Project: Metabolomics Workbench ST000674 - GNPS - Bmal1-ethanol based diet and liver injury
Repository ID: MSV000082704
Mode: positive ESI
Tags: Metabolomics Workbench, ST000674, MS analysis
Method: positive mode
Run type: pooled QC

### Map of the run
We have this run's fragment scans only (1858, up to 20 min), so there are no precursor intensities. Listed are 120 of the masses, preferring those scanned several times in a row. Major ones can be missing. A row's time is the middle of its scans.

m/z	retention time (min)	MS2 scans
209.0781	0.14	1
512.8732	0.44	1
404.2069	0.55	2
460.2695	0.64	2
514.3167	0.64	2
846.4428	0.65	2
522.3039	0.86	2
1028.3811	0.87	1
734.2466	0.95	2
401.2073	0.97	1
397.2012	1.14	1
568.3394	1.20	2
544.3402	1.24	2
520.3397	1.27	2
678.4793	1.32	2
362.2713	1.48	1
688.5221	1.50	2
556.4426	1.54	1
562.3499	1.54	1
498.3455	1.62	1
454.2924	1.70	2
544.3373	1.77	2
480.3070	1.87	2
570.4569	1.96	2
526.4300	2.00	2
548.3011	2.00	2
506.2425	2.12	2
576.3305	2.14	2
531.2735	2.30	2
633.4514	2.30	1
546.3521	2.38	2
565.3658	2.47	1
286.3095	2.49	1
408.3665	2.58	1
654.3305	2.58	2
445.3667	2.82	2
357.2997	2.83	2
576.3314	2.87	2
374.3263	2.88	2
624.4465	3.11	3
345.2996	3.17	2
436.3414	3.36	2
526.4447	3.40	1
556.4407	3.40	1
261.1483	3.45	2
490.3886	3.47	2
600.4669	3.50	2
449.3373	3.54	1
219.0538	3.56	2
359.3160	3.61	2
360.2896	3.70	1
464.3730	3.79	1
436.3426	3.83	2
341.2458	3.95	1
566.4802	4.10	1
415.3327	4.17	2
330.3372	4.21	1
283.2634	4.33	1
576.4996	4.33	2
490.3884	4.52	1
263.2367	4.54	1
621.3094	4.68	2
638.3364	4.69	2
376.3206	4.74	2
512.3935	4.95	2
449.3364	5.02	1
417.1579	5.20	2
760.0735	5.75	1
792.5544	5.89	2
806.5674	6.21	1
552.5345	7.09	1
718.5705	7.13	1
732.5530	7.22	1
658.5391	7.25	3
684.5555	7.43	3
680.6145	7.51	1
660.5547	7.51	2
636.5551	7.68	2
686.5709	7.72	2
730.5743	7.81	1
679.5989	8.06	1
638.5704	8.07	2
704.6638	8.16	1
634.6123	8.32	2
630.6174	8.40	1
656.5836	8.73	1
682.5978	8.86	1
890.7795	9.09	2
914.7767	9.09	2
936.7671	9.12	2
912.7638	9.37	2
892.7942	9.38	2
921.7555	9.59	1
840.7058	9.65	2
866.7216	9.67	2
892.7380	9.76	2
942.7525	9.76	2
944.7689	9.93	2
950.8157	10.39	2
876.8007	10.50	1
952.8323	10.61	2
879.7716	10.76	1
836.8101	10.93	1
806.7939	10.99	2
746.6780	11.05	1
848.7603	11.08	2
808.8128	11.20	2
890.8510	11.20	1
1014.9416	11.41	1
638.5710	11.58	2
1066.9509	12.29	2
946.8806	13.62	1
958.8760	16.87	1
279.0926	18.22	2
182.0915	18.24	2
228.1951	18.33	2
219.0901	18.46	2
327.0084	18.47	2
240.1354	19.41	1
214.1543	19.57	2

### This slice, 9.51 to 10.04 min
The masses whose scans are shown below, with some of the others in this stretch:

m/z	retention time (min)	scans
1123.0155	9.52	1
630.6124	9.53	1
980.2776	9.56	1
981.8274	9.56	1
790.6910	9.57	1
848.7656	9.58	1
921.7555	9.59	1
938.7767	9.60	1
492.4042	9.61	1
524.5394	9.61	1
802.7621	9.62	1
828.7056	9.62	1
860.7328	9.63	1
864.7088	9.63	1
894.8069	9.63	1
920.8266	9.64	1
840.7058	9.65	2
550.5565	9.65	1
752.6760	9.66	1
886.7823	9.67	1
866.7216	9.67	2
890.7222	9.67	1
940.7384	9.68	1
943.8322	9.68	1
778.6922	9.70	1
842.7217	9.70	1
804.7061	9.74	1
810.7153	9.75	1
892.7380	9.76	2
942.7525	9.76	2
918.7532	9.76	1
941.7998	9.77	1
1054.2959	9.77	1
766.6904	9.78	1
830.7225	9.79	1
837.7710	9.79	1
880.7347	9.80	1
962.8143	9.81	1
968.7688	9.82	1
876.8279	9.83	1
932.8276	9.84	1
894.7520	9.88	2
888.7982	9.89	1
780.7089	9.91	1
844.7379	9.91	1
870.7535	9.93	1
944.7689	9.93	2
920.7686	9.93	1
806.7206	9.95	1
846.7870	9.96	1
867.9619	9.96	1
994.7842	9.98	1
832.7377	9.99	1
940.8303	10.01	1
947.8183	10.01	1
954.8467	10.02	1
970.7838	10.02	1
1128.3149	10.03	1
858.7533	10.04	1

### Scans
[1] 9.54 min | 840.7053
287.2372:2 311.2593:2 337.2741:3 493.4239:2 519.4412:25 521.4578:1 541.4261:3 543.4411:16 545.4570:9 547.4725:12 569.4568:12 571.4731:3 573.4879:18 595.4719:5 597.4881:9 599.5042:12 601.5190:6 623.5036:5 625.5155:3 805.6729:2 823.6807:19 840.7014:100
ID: Level 3: TG 50:6 | C53H90O6 | [M+NH4]+.
Assigned peaks: 287.2372: C20H31O+; 311.2593: C19H35O3+; 337.2741: C21H37O3+; 493.4239: C31H57O4+; 519.4412: C33H59O4+; 521.4578: C33H61O4+; 541.4261: C35H57O4+; 543.4411: C35H59O4+; 545.4570: C35H61O4+; 547.4725: C35H63O4+; 569.4568: C37H61O4+; 571.4731: C37H63O4+; 573.4879: C37H65O4+; 595.4719: C39H63O4+; 597.4881: C39H65O4+; 599.5042: C39H67O4+; 601.5190: C39H69O4+; 623.5036: C41H67O4+; 805.6729: C53H89O5+ loss of H2O + NH3; 823.6807: C53H91O6+ loss of NH3; 840.7014: C53H94NO6+ precursor

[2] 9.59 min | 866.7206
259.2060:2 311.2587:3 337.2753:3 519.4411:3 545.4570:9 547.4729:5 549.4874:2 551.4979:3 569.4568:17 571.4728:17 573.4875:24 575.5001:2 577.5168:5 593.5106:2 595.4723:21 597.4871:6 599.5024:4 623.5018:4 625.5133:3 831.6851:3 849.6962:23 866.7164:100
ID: Lipid: TG 52:7 (C55H92O6, [M+NH4]+).
Assigned peaks: 259.2060: C18H27O+; 311.2587: C19H35O3+; 337.2753: C21H37O3+; 519.4411: C33H59O4+; 545.4570: C35H61O4+; 547.4729: C35H63O4+; 549.4874: C35H65O4+; 569.4568: C37H61O4+; 571.4728: C37H63O4+; 573.4875: C37H65O4+; 595.4723: C39H63O4+; 597.4871: C39H65O4+; 599.5024: C39H67O4+; 623.5018: C41H67O4+; 831.6851: C55H91O5+ loss of H2O + NH3; 849.6962: C55H93O6+ loss of NH3; 866.7164: C55H96NO6+ precursor

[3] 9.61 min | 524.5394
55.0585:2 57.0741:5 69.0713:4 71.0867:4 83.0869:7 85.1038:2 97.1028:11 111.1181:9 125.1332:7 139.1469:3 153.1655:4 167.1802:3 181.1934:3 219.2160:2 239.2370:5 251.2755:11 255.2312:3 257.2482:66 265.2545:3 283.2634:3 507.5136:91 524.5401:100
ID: Ion C34H70NO2+, likely [M+NH4]+ of C34H66O2; structure open. Class: Fatty Acyls.
Assigned peaks: 125.1332: C9H17+; 239.2370: C16H31O+; 257.2482: C16H33O2+; 507.5136: C34H67O2+ loss of NH3; 524.5401: C34H70NO2+ precursor
Candidates for C34H66O2 [M+NH4]+, with the chance of each: CCCCCCCCCC=CCCCCCCCOC(=O)CCCCCCCCCCCCCCC (in silico) 14%; other 86%

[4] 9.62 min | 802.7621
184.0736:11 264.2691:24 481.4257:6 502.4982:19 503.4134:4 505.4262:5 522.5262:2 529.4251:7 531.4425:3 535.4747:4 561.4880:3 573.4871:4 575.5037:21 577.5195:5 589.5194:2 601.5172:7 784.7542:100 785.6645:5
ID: [M+H]+ of C52H99NO4; a weak lead is CCCCCCCCC=CCCCCCCCC(=O)OCC(NC(=O)CCCCCCCCCCCCCCC)C(O)C=CCCCCCCCCCCCCC or something close to it.
Assigned peaks: 264.2691: C18H34N+; 481.4257: C30H57O4+; 502.4982: C34H64NO+; 505.4262: C32H57O4+; 535.4747: C34H63O4+; 575.5037: C37H67O4+; 577.5195: C37H69O4+; 784.7542: C52H98NO3+ loss of H2O

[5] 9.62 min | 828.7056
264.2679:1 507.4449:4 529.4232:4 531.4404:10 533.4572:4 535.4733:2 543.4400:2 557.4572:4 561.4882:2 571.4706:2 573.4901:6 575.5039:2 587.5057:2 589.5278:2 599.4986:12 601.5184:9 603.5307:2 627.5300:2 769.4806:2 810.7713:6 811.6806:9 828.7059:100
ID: Composition C52H94NO6+; not identified further. Class: Glycerolipids.
Assigned peaks: 264.2679: C18H34N+; 507.4449: C35H57NO+•; 531.4404: C34H59O4+; 533.4572: C34H61O4+; 535.4733: C34H63O4+; 543.4400: C35H59O4+; 557.4572: C36H61O4+; 561.4882: C36H65O4+; 571.4706: C37H63O4+; 573.4901: C37H65O4+; 575.5039: C37H67O4+; 587.5057: C38H67O4+; 601.5184: C39H69O4+; 811.6806: C52H91O6+ loss of NH3; 828.7059: C52H94NO6+ precursor

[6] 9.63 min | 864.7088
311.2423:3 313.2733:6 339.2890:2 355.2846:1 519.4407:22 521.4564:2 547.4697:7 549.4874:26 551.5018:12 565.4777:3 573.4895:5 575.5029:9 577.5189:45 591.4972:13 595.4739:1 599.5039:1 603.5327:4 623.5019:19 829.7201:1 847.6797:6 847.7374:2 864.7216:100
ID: Ion C55H94NO6+, likely [M+NH4]+ of C55H90O6; structure open.
Assigned peaks: 313.2733: C19H37O3+; 339.2890: C21H39O3+; 519.4407: C33H59O4+; 549.4874: C35H65O4+; 551.5018: C35H67O4+; 573.4895: C37H65O4+; 575.5029: C37H67O4+; 577.5189: C37H69O4+; 591.4972: C37H67O5+; 623.5019: C41H67O4+; 847.6797: C55H91O6+ loss of NH3

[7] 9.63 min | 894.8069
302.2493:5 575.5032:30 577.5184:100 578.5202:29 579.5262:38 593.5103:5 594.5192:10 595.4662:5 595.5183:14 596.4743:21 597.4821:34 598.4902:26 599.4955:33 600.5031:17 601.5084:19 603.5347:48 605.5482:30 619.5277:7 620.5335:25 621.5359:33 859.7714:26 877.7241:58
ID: Tentative composition C55H108NO7+. This scan alone may not settle the call.

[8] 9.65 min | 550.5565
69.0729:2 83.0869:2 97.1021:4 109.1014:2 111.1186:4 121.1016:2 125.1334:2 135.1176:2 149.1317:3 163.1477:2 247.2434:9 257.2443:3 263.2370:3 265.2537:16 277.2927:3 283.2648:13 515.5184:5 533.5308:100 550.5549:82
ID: Ion C36H72NO2+, likely [M+NH4]+ of C36H68O2; structure open.
Assigned peaks: 247.2434: C18H31+; 265.2537: C18H33O+; 283.2648: C18H35O2+; 515.5184: C36H67O+ loss of H2O + NH3; 533.5308: C36H69O2+ loss of NH3; 550.5549: C36H72NO2+ precursor

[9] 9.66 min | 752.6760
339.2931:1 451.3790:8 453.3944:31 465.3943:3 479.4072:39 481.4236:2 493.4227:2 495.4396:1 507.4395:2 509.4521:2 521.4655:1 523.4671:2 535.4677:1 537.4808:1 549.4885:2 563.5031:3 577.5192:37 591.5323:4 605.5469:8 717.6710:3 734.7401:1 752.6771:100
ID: [M+NH4]+ of TG 43:1, C46H86O6 (rule-based lipid annotation).
Assigned peaks: 451.3790: C28H51O4+; 453.3944: C28H53O4+; 465.3943: C29H53O4+; 507.4395: C32H59O4+; 563.5031: C36H67O4+ loss of C10H23NO2; 577.5192: C37H69O4+ loss of C9H21NO2; 752.6771: C46H90NO6+ precursor

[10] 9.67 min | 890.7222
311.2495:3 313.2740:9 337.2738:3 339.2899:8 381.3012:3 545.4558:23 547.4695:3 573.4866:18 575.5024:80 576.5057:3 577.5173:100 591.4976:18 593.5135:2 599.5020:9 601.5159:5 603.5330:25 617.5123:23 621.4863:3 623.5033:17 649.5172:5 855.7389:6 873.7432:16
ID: Lipid: TG 54:9 (C57H92O6, [M+NH4]+). Sum composition; the individual chains are not resolved.
Assigned peaks: 313.2740: C19H37O3+; 339.2899: C21H39O3+; 545.4558: C35H61O4+; 573.4866: C37H65O4+; 575.5024: C37H67O4+; 591.4976: C37H67O5+; 599.5020: C39H67O4+; 603.5330: C39H71O4+; 617.5123: C39H69O5+; 623.5033: C41H67O4+; 649.5172: C43H69O4+

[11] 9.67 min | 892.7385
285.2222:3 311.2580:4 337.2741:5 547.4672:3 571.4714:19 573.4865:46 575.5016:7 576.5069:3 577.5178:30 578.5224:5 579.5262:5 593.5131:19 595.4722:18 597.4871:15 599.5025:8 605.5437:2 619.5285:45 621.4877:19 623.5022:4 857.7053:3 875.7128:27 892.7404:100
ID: Level 3: TG 54:8 | C57H94O6 | [M+NH4]+.
Assigned peaks: 285.2222: C20H29O+; 311.2580: C19H35O3+; 337.2741: C21H37O3+; 571.4714: C37H63O4+; 573.4865: C37H65O4+; 575.5016: C37H67O4+; 577.5178: C37H69O4+; 593.5131: C37H69O5+; 595.4722: C39H63O4+; 597.4871: C39H65O4+; 599.5025: C39H67O4+; 619.5285: C39H71O5+; 621.4877: C41H65O4+; 623.5022: C41H67O4+; 857.7053: C57H93O5+ loss of H2O + NH3; 875.7128: C57H95O6+ loss of NH3; 892.7404: C57H98NO6+ precursor

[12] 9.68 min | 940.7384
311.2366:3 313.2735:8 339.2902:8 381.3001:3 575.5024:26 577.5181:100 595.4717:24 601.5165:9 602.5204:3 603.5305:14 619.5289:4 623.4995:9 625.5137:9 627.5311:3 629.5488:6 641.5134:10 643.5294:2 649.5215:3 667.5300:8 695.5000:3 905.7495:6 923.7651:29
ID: Level 3: TG 58:12 | C61H94O6 | [M+NH4]+.
Assigned peaks: 313.2735: C19H37O3+; 339.2902: C21H39O3+; 575.5024: C37H67O4+; 577.5181: C37H69O4+; 595.4717: C39H63O4+; 619.5289: C39H71O5+; 629.5488: C41H73O4+; 641.5134: C41H69O5+; 667.5300: C43H71O5+

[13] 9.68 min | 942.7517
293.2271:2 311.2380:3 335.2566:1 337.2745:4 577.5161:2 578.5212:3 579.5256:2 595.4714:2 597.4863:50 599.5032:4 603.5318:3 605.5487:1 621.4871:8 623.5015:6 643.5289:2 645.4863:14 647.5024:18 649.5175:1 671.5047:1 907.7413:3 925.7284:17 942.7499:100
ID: Lipid: TG 58:11 (C61H96O6, [M+NH4]+).
Assigned peaks: 311.2380: C22H31O+; 337.2745: C21H37O3+; 597.4863: C39H65O4+; 599.5032: C39H67O4+; 621.4871: C41H65O4+; 623.5015: C41H67O4+; 645.4863: C43H65O4+; 647.5024: C43H67O4+; 925.7284: C61H97O6+ loss of NH3; 942.7499: C61H100NO6+ precursor

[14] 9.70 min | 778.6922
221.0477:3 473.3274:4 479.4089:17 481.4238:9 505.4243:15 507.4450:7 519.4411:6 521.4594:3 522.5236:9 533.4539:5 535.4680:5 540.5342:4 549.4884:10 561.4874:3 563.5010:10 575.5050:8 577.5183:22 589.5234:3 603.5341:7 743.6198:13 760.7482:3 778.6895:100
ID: Composition C48H92NO6+; not identified further. Class: Glycerolipids.
Assigned peaks: 479.4089: C30H55O4+; 481.4238: C30H57O4+; 505.4243: C32H57O4+; 519.4411: C33H59O4+; 521.4594: C33H61O4+; 522.5236: C34H68NO2+; 540.5342: C34H70NO3+; 549.4884: C35H65O4+; 561.4874: C36H65O4+; 575.5050: C37H67O4+; 577.5183: C37H69O4+; 603.5341: C39H71O4+ loss of C9H21NO2; 778.6895: C48H92NO6+ precursor

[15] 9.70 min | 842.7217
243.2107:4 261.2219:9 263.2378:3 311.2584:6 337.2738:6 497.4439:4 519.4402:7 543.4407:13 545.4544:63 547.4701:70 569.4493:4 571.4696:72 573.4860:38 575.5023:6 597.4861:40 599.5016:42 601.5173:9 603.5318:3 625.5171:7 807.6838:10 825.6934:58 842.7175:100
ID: triacylglycerol; TG 50:5; C53H92O6; [M+NH4]+. Only the total of carbons and double bonds is known.
Assigned peaks: 243.2107: C18H27+; 261.2219: C18H29O+; 263.2378: C18H31O+; 311.2584: C19H35O3+; 337.2738: C21H37O3+; 519.4402: C33H59O4+; 543.4407: C35H59O4+; 573.4860: C37H65O4+; 575.5023: C37H67O4+; 597.4861: C39H65O4+; 599.5016: C39H67O4+; 601.5173: C39H69O4+; 807.6838: C53H91O5+ loss of H2O + NH3; 842.7175: C53H96NO6+ precursor

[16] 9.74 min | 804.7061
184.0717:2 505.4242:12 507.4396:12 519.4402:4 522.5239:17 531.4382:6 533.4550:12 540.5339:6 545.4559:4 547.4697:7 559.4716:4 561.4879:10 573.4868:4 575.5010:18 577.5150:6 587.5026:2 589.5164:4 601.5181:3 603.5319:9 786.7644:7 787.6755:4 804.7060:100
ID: Composition C50H94NO6+; not identified further.
Assigned peaks: 505.4242: C32H57O4+; 507.4396: C32H59O4+; 519.4402: C33H59O4+; 522.5239: C34H68NO2+; 533.4550: C34H61O4+; 540.5339: C34H70NO3+; 545.4559: C35H61O4+; 559.4716: C36H63O4+; 561.4879: C36H65O4+; 573.4868: C37H65O4+; 587.5026: C38H67O4+; 601.5181: C39H69O4+; 804.7060: C50H94NO6+ precursor

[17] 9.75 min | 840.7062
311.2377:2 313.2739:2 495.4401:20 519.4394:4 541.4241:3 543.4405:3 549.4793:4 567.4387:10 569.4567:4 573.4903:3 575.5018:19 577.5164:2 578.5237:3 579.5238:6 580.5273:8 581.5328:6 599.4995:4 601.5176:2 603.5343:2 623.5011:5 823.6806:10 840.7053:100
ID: Composition C53H94NO6+; not identified further. Class: Glycerolipids.
Assigned peaks: 311.2377: C22H31O+; 313.2739: C19H37O3+; 495.4401: C31H59O4+; 519.4394: C33H59O4+; 541.4241: C35H57O4+; 543.4405: C35H59O4+; 569.4567: C37H61O4+; 573.4903: C37H65O4+; 575.5018: C37H67O4+; 581.5328: C40H69O2+; 601.5176: C39H69O4+; 603.5343: C39H71O4+; 823.6806: C53H91O6+ loss of NH3; 840.7053: C53H94NO6+ precursor

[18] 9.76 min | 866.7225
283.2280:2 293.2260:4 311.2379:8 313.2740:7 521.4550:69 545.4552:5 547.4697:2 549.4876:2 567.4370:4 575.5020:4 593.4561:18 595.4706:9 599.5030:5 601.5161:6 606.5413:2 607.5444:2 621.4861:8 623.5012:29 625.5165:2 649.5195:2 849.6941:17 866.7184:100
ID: Lipid: TG 52:7 (C55H92O6, [M+NH4]+).
Assigned peaks: 293.2260: C22H29+; 311.2379: C22H31O+; 313.2740: C19H37O3+; 521.4550: C33H61O4+; 545.4552: C35H61O4+; 575.5020: C37H67O4+; 593.4561: C39H61O4+; 595.4706: C39H63O4+; 599.5030: C39H67O4+; 621.4861: C41H65O4+; 849.6941: C55H93O6+ loss of NH3; 866.7184: C55H96NO6+ precursor

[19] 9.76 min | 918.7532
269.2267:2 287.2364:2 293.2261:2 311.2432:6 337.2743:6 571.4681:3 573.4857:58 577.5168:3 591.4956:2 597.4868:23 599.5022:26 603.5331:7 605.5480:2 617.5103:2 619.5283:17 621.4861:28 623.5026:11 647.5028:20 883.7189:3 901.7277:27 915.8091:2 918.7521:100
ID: Lipid: TG 56:9 (C59H96O6, [M+NH4]+).
Assigned peaks: 337.2743: C21H37O3+; 597.4868: C39H65O4+; 599.5022: C39H67O4+; 603.5331: C39H71O4+; 619.5283: C39H71O5+; 621.4861: C41H65O4+; 623.5026: C41H67O4+; 647.5028: C43H67O4+; 883.7189: C59H95O5+ loss of H2O + NH3; 901.7277: C59H97O6+ loss of NH3; 918.7521: C59H100NO6+ precursor

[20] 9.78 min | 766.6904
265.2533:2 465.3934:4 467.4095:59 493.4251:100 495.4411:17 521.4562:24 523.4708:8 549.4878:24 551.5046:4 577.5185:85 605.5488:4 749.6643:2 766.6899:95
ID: Level 3: TG 44:1 | C47H88O6 | [M+NH4]+.
Assigned peaks: 467.4095: C29H55O4+; 493.4251: C31H57O4+; 495.4411: C31H59O4+; 521.4562: C33H61O4+; 523.4708: C33H63O4+; 549.4878: C35H65O4+; 577.5185: C37H69O4+ loss of C10H23NO2; 605.5488: C39H73O4+ loss of C8H19NO2; 766.6899: C47H92NO6+ precursor

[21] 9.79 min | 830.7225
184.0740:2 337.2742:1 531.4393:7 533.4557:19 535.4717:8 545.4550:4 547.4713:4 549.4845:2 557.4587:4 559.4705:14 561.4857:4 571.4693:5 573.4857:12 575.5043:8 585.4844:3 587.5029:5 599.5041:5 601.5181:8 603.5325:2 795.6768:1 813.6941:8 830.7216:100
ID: Level 3: TG 49:4 | C52H92O6 | [M+NH4]+.
Assigned peaks: 337.2742: C21H37O3+; 531.4393: C34H59O4+; 533.4557: C34H61O4+; 535.4717: C34H63O4+; 545.4550: C35H61O4+; 547.4713: C35H63O4+; 557.4587: C36H61O4+; 559.4705: C36H63O4+; 575.5043: C37H67O4+; 587.5029: C38H67O4+; 599.5041: C39H67O4+; 601.5181: C39H69O4+; 830.7216: C52H96NO6+ precursor

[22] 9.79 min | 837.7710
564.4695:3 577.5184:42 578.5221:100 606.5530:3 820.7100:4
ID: Tentative composition C52H102NO6+. The selected precursor is its M+1 isotope peak.

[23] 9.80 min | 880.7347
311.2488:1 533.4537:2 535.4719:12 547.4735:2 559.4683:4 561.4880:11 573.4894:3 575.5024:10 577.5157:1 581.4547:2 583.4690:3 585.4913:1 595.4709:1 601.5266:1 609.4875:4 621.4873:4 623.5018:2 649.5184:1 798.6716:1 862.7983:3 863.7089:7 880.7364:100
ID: triacylglycerol; TG 53:7; C56H94O6; [M+NH4]+.
Assigned peaks: 535.4719: C34H63O4+; 547.4735: C35H63O4+; 561.4880: C36H65O4+; 573.4894: C37H65O4+; 575.5024: C37H67O4+; 585.4913: C38H65O4+; 595.4709: C39H63O4+; 609.4875: C40H65O4+; 621.4873: C41H65O4+; 623.5018: C41H67O4+; 649.5184: C43H69O4+; 798.6716: C51H90O6+•; 880.7364: C56H98NO6+ precursor

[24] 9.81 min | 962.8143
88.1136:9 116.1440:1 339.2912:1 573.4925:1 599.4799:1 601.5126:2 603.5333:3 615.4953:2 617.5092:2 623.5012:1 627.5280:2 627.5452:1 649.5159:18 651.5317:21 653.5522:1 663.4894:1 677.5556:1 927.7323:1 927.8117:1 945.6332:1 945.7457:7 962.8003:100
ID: Tentative composition C60H109NNaO6+. This ion alone may not settle the call.
Assigned peaks: 339.2912: C21H39O3+; 615.4953: C37H68NaO5+; 649.5159: C41H70NaO4+; 651.5317: C41H72NaO4+

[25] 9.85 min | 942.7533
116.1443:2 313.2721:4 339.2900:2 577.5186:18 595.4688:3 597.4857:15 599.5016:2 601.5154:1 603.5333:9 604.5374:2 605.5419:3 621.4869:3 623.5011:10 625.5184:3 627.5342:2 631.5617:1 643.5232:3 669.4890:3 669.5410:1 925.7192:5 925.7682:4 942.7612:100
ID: Composition C61H100NO6+; not identified further.
Assigned peaks: 339.2900: C21H39O3+; 577.5186: C37H69O4+; 599.5016: C39H67O4+; 603.5333: C39H71O4+; 605.5419: C38H71NO4+•; 621.4869: C41H65O4+; 625.5184: C41H69O4+; 627.5342: C41H71O4+; 669.4890: C45H65O4+; 942.7612: C61H100NO6+ precursor

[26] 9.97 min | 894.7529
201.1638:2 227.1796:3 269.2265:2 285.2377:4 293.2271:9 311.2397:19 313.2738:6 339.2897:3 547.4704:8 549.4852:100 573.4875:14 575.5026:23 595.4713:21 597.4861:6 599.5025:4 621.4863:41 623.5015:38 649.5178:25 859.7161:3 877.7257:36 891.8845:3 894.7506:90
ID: Level 3: TG 54:7 | C57H96O6 | [M+NH4]+.
Assigned peaks: 293.2271: C22H29+; 313.2738: C19H37O3+; 573.4875: C37H65O4+; 575.5026: C37H67O4+; 595.4713: C39H63O4+; 597.4861: C39H65O4+; 621.4863: C41H65O4+; 649.5178: C43H69O4+; 877.7257: C57H97O6+ loss of NH3; 894.7506: C57H100NO6+ precursor

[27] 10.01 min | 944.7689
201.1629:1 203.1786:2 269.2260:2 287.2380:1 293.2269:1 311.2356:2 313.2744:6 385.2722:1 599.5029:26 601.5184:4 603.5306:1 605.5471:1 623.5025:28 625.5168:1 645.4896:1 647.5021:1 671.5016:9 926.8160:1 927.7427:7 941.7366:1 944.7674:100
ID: Level 3: TG 58:10 | C61H98O6 | [M+NH4]+.
Assigned peaks: 269.2260: C20H29+; 287.2380: C20H31O+; 293.2269: C22H29+; 313.2744: C19H37O3+; 599.5029: C39H67O4+; 601.5184: C39H69O4+; 623.5025: C41H67O4+; 671.5016: C45H67O4+; 927.7427: C61H99O6+ loss of NH3; 944.7674: C61H102NO6+ precursor

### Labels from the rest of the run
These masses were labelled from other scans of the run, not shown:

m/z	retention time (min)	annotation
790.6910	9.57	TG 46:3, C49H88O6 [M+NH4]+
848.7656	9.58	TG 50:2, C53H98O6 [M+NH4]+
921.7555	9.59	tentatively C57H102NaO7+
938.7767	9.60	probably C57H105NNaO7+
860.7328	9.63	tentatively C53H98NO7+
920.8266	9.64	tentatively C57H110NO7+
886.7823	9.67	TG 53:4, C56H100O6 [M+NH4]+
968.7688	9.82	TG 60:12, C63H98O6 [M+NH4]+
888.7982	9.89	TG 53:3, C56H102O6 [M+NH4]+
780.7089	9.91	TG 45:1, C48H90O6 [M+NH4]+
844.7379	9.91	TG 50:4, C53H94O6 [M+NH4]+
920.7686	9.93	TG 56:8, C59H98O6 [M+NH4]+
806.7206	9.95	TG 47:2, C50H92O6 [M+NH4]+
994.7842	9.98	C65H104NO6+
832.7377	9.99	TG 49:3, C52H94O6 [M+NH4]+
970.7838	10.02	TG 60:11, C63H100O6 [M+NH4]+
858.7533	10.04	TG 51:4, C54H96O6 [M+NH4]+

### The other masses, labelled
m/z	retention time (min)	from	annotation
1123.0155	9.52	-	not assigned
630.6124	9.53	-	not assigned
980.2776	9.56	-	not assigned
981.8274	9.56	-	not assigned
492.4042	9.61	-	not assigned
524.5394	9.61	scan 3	probably C34H66O2 [M+NH4]+
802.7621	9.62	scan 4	tentatively CCCCCCCCC=CCCCCCCCC(=O)OCC(NC(=O)CCCCCCCCCCCCCCC)C(O)C=CCCCCCCCCCCCCC or an isomer, C52H99NO4 [M+H]+
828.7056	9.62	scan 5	C52H94NO6+
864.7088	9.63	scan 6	probably C55H90O6 [M+NH4]+
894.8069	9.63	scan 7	tentatively C55H108NO7+
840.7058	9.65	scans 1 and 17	TG 50:6, C53H90O6 [M+NH4]+
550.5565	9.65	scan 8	probably C36H68O2 [M+NH4]+
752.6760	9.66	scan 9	TG 43:1, C46H86O6 [M+NH4]+
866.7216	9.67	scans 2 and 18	TG 52:7, C55H92O6 [M+NH4]+
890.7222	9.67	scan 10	TG 54:9, C57H92O6 [M+NH4]+
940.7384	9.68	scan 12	TG 58:12, C61H94O6 [M+NH4]+
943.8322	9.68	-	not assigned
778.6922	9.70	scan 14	C48H92NO6+
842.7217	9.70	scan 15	TG 50:5, C53H92O6 [M+NH4]+
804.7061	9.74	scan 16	C50H94NO6+
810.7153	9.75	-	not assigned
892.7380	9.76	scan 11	TG 54:8, C57H94O6 [M+NH4]+
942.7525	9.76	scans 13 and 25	TG 58:11, C61H96O6 [M+NH4]+
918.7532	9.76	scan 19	TG 56:9, C59H96O6 [M+NH4]+
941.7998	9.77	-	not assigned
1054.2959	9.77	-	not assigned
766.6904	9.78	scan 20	TG 44:1, C47H88O6 [M+NH4]+
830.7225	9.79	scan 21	TG 49:4, C52H92O6 [M+NH4]+
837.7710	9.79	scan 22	perhaps an isotope peak of C52H102NO6+
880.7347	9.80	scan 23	TG 53:7, C56H94O6 [M+NH4]+
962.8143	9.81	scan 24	tentatively C60H109NNaO6+
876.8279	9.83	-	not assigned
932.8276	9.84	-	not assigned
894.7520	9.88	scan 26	TG 54:7, C57H96O6 [M+NH4]+
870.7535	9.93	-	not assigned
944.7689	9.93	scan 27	TG 58:10, C61H98O6 [M+NH4]+
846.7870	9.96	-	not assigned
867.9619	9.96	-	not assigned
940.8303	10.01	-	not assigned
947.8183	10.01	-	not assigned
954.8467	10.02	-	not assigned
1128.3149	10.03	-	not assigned